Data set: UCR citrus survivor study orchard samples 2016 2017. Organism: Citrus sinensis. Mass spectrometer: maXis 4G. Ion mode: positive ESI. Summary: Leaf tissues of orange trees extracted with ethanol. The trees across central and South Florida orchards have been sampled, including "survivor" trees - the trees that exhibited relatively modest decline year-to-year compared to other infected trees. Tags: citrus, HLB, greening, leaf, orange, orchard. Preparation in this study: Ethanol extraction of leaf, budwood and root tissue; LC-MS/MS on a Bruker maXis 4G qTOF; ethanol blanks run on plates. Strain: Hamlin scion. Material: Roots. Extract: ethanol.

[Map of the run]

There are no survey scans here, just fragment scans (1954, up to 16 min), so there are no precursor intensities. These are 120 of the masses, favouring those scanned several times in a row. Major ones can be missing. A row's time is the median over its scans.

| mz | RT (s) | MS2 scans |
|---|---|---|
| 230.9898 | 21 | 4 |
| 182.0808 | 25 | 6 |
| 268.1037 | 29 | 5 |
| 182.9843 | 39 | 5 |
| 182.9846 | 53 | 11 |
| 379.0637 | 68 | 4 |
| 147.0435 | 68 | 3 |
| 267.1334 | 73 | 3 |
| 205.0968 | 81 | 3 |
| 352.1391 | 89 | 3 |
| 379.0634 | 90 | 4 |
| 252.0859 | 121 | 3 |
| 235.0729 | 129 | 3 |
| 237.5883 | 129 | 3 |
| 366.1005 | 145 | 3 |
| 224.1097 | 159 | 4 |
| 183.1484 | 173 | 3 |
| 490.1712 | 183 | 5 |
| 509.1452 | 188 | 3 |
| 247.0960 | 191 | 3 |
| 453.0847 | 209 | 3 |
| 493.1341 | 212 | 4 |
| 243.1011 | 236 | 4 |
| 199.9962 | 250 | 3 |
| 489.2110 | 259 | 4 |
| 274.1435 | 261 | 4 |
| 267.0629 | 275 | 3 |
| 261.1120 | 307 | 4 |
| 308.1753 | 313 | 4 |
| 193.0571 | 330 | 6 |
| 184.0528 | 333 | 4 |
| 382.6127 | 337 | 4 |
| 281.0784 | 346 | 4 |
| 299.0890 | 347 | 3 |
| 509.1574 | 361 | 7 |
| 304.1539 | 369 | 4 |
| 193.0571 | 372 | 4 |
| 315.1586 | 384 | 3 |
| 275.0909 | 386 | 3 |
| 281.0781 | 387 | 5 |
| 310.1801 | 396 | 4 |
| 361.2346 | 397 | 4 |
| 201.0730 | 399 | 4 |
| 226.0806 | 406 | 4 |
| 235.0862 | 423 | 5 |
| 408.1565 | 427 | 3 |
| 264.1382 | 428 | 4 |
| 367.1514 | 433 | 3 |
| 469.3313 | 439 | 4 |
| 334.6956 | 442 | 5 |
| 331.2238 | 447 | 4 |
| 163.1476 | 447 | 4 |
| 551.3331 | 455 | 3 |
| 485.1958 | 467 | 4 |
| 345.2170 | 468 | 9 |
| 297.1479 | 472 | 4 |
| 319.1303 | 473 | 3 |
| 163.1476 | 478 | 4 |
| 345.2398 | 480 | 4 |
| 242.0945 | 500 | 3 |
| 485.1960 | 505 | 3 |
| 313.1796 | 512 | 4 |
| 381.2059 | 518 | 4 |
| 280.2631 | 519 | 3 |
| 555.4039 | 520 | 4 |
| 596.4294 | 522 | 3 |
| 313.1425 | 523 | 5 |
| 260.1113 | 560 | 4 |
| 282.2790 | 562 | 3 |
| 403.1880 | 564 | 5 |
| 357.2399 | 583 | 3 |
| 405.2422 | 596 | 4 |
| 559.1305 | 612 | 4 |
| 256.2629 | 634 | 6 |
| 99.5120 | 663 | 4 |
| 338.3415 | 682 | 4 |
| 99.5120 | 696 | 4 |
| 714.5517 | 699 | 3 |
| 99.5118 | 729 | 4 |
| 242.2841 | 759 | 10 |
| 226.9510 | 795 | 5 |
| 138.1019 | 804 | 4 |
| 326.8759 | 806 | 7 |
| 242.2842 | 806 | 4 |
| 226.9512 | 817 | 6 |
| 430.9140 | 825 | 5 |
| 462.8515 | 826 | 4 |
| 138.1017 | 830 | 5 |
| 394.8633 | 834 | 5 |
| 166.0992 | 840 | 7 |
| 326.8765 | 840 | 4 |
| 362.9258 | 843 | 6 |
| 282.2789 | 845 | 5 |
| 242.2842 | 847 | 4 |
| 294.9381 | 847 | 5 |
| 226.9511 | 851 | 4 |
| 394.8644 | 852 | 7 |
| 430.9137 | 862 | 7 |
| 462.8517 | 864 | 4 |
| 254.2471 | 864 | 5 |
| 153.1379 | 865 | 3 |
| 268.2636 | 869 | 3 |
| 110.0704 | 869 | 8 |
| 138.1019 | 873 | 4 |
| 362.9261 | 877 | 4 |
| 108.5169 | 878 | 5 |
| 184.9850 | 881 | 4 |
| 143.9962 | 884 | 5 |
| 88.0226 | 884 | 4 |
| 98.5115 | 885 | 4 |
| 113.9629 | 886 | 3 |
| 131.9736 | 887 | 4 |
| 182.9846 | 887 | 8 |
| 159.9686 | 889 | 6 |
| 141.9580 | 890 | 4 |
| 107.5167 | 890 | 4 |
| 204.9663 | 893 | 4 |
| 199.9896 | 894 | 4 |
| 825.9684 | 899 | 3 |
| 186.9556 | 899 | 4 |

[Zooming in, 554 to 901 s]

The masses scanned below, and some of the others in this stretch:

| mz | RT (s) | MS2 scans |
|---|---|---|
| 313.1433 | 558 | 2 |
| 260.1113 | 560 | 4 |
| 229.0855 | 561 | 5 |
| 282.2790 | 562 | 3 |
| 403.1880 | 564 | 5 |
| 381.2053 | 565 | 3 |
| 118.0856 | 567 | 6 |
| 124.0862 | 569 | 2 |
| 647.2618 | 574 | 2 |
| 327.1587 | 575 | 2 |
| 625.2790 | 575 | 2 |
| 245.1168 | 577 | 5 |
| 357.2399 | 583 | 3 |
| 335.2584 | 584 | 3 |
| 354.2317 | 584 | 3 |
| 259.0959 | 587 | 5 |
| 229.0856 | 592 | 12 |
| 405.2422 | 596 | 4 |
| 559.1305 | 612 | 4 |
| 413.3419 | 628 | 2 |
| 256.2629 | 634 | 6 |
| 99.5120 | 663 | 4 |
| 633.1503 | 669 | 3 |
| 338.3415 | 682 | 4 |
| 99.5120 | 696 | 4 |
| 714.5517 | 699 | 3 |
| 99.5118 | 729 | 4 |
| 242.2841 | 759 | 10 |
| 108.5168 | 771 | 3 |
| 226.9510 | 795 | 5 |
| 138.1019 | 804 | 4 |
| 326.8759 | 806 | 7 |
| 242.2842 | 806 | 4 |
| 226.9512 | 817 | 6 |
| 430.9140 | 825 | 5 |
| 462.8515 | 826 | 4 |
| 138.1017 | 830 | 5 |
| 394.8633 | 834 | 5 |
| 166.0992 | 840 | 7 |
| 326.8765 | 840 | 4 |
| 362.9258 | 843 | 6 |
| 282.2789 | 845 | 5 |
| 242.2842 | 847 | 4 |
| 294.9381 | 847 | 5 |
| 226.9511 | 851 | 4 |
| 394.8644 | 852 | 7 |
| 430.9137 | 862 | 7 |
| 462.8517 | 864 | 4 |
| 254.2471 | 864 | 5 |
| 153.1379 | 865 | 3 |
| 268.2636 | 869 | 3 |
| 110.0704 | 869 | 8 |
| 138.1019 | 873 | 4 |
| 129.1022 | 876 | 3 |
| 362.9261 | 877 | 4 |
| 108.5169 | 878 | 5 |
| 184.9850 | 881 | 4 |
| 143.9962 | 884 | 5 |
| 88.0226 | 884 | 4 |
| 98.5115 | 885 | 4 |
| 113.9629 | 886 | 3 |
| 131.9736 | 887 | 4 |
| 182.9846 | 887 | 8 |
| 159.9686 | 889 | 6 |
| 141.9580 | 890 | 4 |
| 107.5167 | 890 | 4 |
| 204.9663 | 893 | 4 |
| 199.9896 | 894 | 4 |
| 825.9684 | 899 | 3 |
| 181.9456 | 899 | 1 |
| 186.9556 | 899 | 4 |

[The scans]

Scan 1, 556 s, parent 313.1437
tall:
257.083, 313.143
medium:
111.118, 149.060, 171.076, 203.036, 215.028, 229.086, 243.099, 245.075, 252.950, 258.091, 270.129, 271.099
Ion C19H21O4+, likely [M+H]+ of C19H20O4; structure open.

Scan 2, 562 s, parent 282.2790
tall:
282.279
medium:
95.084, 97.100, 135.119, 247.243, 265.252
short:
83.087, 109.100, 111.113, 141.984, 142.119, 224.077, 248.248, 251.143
Likely the lipid FA 18:1 amide (C18H35NO, [M+H]+).

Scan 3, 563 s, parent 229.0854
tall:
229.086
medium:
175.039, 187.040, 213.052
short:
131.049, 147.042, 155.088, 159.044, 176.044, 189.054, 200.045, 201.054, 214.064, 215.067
Ion C14H13O3+, likely [M+H]+ of C14H12O3; structure open. Confidence 0.80. Class: Coumarins and derivatives. A better scan would help confirm this.
Ranked candidates for C14H12O3 [M+H]+:
Seselin, CC1(C)C=Cc2c(ccc3ccc(=O)oc23)O1 (0.08)
angenomalin, C=C(C)C1Cc2c(ccc3ccc(=O)oc23)O1 (0.07)
something else (0.85)
Annotated peaks:
229.086 C14H13O3+ precursor
201.054 C12H9O3+ (loss of C2H4)
189.054 C11H9O3+ (loss of C3H4)
187.040 C11H7O3+ (loss of C3H6)
175.039 C10H7O3+ (loss of C4H6)
159.044 C10H7O2+ (loss of C4H6O)
131.049 C9H7O+ (loss of C5H6O2)

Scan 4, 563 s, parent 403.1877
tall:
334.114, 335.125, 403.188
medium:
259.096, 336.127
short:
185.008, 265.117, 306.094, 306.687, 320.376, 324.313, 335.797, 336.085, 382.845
Ion C24H28NaO4+, likely [M+Na]+ of C24H28O4; structure open. Confidence 0.81. Class: Coumarins and derivatives. Another ion of the same compound would help confirm this.
Annotated peaks:
403.188 C24H28NaO4+ precursor
335.125 C19H20NaO4+ (loss of C5H8)

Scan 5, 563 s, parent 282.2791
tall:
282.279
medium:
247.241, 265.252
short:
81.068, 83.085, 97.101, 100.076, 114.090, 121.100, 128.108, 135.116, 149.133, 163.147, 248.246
A weak lead: FA 18:1 amide, C18H35NO, [M+H]+. Confidence 0.55.
Annotated peaks:
282.279 C18H36NO+ precursor
265.252 C18H33O+ (loss of NH3)
247.241 C18H31+ (loss of H2O + NH3)
149.133 C11H17+
135.116 C10H15+
128.108 C7H14NO+ (loss of C11H22)
121.100 C9H13+
100.076 C5H10NO+ (loss of C13H26)
97.101 C7H13+ (loss of C11H23NO)
83.085 C6H11+ (loss of C12H25NO)
81.068 C6H9+

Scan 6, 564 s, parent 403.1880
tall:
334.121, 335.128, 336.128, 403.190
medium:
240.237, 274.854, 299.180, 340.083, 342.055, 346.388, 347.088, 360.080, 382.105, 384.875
Tentative composition C24H28NaO4+. A better scan would help confirm this.

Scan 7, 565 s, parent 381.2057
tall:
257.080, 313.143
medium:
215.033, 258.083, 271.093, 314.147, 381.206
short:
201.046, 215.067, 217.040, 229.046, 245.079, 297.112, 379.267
Comes out with scan 4, and together they fit one molecule, C24H28O4, as [M+Na]+ there and [M+H]+ here. So this ion is probably C24H29O4+.
Annotated peaks:
381.206 C24H29O4+ precursor
313.143 C19H21O4+ (loss of C5H8)
257.080 C15H13O4+ (loss of C9H16)
245.079 C14H13O4+ (loss of C10H16)
215.033 C12H7O4+ (loss of C12H22)

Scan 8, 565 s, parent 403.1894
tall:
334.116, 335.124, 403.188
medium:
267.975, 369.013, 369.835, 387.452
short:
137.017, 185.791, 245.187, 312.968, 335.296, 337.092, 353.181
Ion C24H28NaO4+, likely [M+Na]+ of C24H28O4; structure open. A better scan would help confirm this. Confidence 0.88.
Ranked candidates for C24H28O4 [M+Na]+:
Ponfolin, C=CC(C)(C)Oc1c2c(c(C(C)(C)C=C)c3oc(=O)ccc13)OC(C)(C)C=C2 (0.21)
Clausarin, C=CC(C)(C)c1cc2c(O)c3c(c(C(C)(C)C=C)c2oc1=O)OC(C)(C)C=C3 (0.03)
something else (0.76)
Annotated peaks:
403.188 C24H28NaO4+ precursor
335.124 C19H20NaO4+ (loss of C5H8)

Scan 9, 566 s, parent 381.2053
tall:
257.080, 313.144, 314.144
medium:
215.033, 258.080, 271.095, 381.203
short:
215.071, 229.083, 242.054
Comes out with scan 4, and together they fit one molecule, C24H28O4, as [M+Na]+ there and [M+H]+ here. So this ion is probably C24H29O4+.
Ranked candidates for C24H28O4 [M+H]+:
Ponfolin, C=CC(C)(C)Oc1c2c(c(C(C)(C)C=C)c3oc(=O)ccc13)OC(C)(C)C=C2 (0.48)
Clausarin, C=CC(C)(C)c1cc2c(O)c3c(c(C(C)(C)C=C)c2oc1=O)OC(C)(C)C=C3 (0.06)
something else (0.46)
Annotated peaks:
381.203 C24H29O4+ precursor
313.144 C19H21O4+ (loss of C5H8)
271.095 C16H15O4+ (loss of C8H14)
257.080 C15H13O4+ (loss of C9H16)
215.071 C13H11O3+ (loss of C11H18O)
215.033 C12H7O4+ (loss of C12H22)

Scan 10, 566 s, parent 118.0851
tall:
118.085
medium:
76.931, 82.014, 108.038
Tentative composition C5H12NO2+. A better scan would help confirm this.

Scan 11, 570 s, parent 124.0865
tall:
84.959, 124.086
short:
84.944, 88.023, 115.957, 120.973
Tentative composition C6H10N3+. A better scan would help confirm this.

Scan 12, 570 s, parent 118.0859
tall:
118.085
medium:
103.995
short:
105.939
Tentative composition C5H12NO2+. A better scan would help confirm this.

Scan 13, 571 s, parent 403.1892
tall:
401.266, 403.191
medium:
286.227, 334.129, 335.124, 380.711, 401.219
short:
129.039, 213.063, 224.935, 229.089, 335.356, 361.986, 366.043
Tentative composition C24H28NaO4+. A better scan would help confirm this. Much of the strong signal is not assigned to this ion.

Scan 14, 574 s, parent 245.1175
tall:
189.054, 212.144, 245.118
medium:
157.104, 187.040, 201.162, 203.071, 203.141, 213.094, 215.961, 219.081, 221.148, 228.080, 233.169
Tentative composition C15H17O3+.

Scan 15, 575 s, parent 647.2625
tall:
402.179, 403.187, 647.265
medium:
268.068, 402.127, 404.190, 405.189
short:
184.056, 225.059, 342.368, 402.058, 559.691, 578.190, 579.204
Ion C38H40NaO8+, likely [M+Na]+ of C38H40O8; structure open. Confidence 0.91. Class: Coumarins and derivatives. A better scan would help confirm this.
Ranked candidates for C38H40O8 [M+Na]+:
C=CC(C)(C)c1cc2c(OC3c4c(ccc5ccc(=O)oc45)OC(C)(C)C3O)c3c(c(C(C)(C)C=C)c2oc1=O)OC(C)(C)C=C3 (0.27)
something else (0.73)
Annotated peaks:
647.265 C38H40NaO8+ precursor
225.059 C7H13O8+

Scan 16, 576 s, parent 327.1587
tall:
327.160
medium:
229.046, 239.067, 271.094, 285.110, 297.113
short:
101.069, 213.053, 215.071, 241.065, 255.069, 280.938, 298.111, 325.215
Composition C20H23O4+; not identified further.

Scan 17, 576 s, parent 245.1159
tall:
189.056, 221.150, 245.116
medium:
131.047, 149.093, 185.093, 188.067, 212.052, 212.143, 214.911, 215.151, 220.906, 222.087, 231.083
[M+H]+ of C15H16O3; a weak lead is Osthole, COc1ccc2ccc(=O)oc2c1CC=C(C)C or something close to it.

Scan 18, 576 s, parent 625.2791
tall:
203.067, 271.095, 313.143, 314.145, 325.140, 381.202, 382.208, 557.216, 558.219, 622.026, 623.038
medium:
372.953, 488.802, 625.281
Elutes with scan 15, and the two masses fit one molecule, C38H40O8, as [M+Na]+ there and [M+H]+ here. The ion is then C38H41O8+.

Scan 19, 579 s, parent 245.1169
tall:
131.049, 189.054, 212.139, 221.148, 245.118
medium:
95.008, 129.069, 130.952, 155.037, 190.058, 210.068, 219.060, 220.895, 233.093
[M+H]+ of C15H16O3; a weak lead is Osthole, COc1ccc2ccc(=O)oc2c1CC=C(C)C or something close to it.

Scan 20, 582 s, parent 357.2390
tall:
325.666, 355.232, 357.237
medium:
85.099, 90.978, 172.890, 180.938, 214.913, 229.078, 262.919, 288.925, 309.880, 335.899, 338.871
Composition C21H34NaO3+; not identified further. Another ion of the same compound would help confirm this. Much of the strong signal is not assigned to this ion.

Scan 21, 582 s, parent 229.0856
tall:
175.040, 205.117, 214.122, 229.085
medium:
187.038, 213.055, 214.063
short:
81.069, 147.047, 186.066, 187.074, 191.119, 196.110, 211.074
Tentative composition C14H13O3+.

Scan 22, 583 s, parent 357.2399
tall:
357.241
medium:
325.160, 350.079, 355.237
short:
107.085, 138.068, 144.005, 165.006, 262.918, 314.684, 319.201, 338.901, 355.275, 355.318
Composition C21H34NaO3+; not identified further. Another ion of the same compound would help confirm this.

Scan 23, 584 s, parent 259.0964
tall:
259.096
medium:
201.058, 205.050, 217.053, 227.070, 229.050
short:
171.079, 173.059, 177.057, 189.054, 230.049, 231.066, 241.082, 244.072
Ion C15H15O4+, likely [M+H]+ of C15H14O4; structure open. Confidence 0.84.
Ranked candidates for C15H14O4 [M+H]+:
Xanthoxyletin, COc1c2c(cc3oc(=O)ccc13)OC(C)(C)C=C2 (0.24)
5-Methoxyseselin, COc1cc2c(c3oc(=O)ccc13)C=CC(C)(C)O2 (0.07)
something else (0.69)
Annotated peaks:
259.096 C15H15O4+ precursor
231.066 C13H11O4+ (loss of C2H4)
229.050 C13H9O4+ (loss of C2H6)
227.070 C14H11O3+ (loss of CH4O)
205.050 C11H9O4+ (loss of C4H6)
189.054 C11H9O3+ (loss of C4H6O)
173.059 C11H9O2+ (loss of C4H6O2)
171.079 C12H11O+ (loss of C3H4O3)

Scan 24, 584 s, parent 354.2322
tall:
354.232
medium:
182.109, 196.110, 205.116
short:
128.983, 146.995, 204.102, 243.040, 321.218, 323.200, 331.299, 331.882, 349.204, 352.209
No confident formula. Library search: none.

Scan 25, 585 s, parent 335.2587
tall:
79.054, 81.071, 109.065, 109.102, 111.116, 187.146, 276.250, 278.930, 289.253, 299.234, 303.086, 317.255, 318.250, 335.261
Neutral losses: CH2O2 to 289.253. By mass alone: 111.116 C8H15+, 109.102 C8H13+, 81.071 C6H9+. No confident formula. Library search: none.

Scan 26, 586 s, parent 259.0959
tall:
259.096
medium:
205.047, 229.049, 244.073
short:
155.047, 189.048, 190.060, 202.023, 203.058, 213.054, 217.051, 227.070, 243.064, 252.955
Ion C15H15O4+, likely [M+H]+ of C15H14O4; structure open. Confidence 0.89. Class: Coumarins and derivatives.
Ranked candidates for C15H14O4 [M+H]+:
Xanthoxyletin, COc1c2c(cc3oc(=O)ccc13)OC(C)(C)C=C2 (0.09)
5-Methoxyseselin, COc1cc2c(c3oc(=O)ccc13)C=CC(C)(C)O2 (0.04)
Alloxanthoxyletin, COc1cc2oc(=O)ccc2c2c1C=CC(C)(C)O2 (0.03)
something else (0.84)
Annotated peaks:
259.096 C15H15O4+ precursor
243.064 C14H11O4+ (loss of CH4)
229.049 C13H9O4+ (loss of C2H6)
227.070 C14H11O3+ (loss of CH4O)
217.051 C12H9O4+ (loss of C3H6)
213.054 C13H9O3+ (loss of C2H6O)

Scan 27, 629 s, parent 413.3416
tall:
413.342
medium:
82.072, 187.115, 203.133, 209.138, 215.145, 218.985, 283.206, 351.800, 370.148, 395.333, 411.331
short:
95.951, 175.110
Tentative composition C28H45O2+.

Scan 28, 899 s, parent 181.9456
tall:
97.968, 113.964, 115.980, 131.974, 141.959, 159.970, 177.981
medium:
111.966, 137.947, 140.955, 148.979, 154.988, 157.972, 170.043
Reads as inorganic or metal-containing ion. Confidence 0.80.

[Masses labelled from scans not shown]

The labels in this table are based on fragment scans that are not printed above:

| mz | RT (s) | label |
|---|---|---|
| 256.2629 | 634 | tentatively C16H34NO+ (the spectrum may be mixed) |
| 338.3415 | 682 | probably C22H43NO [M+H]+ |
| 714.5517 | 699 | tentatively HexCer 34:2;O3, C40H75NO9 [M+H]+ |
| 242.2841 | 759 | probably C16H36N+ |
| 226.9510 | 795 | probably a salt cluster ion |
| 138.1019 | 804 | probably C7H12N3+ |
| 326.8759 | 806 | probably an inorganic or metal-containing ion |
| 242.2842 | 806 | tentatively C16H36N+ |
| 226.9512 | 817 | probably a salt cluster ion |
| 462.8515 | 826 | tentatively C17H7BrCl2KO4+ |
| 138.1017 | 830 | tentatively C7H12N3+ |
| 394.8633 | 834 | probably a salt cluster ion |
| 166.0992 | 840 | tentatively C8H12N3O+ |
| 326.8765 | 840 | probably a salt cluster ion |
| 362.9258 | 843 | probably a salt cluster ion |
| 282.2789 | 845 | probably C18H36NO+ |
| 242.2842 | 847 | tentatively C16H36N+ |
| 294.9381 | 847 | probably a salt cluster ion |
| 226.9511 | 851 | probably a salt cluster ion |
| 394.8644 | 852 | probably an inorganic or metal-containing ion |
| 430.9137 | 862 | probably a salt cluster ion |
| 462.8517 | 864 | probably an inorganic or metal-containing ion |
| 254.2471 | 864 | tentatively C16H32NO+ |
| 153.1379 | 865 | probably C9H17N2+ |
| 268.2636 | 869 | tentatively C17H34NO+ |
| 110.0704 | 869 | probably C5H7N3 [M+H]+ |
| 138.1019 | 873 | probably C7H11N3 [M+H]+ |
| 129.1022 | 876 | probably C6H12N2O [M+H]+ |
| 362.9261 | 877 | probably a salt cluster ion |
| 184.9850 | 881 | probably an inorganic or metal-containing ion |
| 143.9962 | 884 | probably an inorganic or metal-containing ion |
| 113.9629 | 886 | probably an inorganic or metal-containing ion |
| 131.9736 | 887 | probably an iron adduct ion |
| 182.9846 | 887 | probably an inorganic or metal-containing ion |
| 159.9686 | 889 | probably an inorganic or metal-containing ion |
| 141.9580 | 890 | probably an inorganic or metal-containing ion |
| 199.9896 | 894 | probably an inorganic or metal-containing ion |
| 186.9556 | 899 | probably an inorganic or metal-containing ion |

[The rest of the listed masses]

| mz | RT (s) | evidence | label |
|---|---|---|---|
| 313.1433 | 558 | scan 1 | probably C19H20O4 [M+H]+ |
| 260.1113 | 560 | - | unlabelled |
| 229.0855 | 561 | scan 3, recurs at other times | probably C14H12O3 [M+H]+ (perhaps background, or a peak's tail) |
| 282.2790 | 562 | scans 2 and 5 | likely FA 18:1 amide, C18H35NO [M+H]+, usually a lab contaminant |
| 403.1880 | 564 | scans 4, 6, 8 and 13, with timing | probably [M+Na]+ of the molecule that gives 381.2053 (C24H28O4) |
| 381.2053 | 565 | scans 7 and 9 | probably C24H28O4 [M+H]+ |
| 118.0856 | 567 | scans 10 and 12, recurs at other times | tentatively C5H12NO2+ (perhaps background, or a peak's tail) |
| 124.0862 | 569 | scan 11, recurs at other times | tentatively C6H10N3+ (perhaps background, or a peak's tail) |
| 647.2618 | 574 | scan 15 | probably C38H40O8 [M+Na]+ |
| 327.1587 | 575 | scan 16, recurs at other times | probably C20H23O4+ (perhaps background, or a peak's tail) |
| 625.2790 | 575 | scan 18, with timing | probably [M+H]+ of the molecule that gives 647.2618 (C38H40O8) |
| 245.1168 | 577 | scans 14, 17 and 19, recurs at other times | tentatively Osthole or an isomer, C15H16O3 [M+H]+ (perhaps background, or a peak's tail) |
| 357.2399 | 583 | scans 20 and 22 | probably C21H34NaO3+ (the spectrum may be mixed) |
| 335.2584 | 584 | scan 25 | unlabelled |
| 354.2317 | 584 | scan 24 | unlabelled |
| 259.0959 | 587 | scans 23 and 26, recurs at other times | probably C15H14O4 [M+H]+ (perhaps background, or a peak's tail) |
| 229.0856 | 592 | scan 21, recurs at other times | tentatively C14H13O3+ (perhaps background, or a peak's tail) |
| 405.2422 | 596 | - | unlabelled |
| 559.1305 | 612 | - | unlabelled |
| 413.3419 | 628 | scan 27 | tentatively C28H45O2+ |
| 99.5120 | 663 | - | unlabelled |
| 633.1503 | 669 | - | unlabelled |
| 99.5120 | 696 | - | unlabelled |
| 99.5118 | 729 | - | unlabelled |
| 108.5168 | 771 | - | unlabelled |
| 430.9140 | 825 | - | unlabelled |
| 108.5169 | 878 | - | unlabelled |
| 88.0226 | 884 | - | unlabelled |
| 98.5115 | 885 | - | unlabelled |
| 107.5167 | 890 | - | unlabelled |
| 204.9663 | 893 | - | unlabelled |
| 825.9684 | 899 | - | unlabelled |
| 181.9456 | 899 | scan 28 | probably an inorganic or metal-containing ion |

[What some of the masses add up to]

- At 565 s, 2 masses probably come from one molecule, C24H28O4: 381.2053 [M+H]+ and 403.1880 [M+Na]+.
- At 574 s, 2 masses probably come from one molecule, C38H40O8: 647.2618 [M+Na]+ and 625.2790 [M+H]+.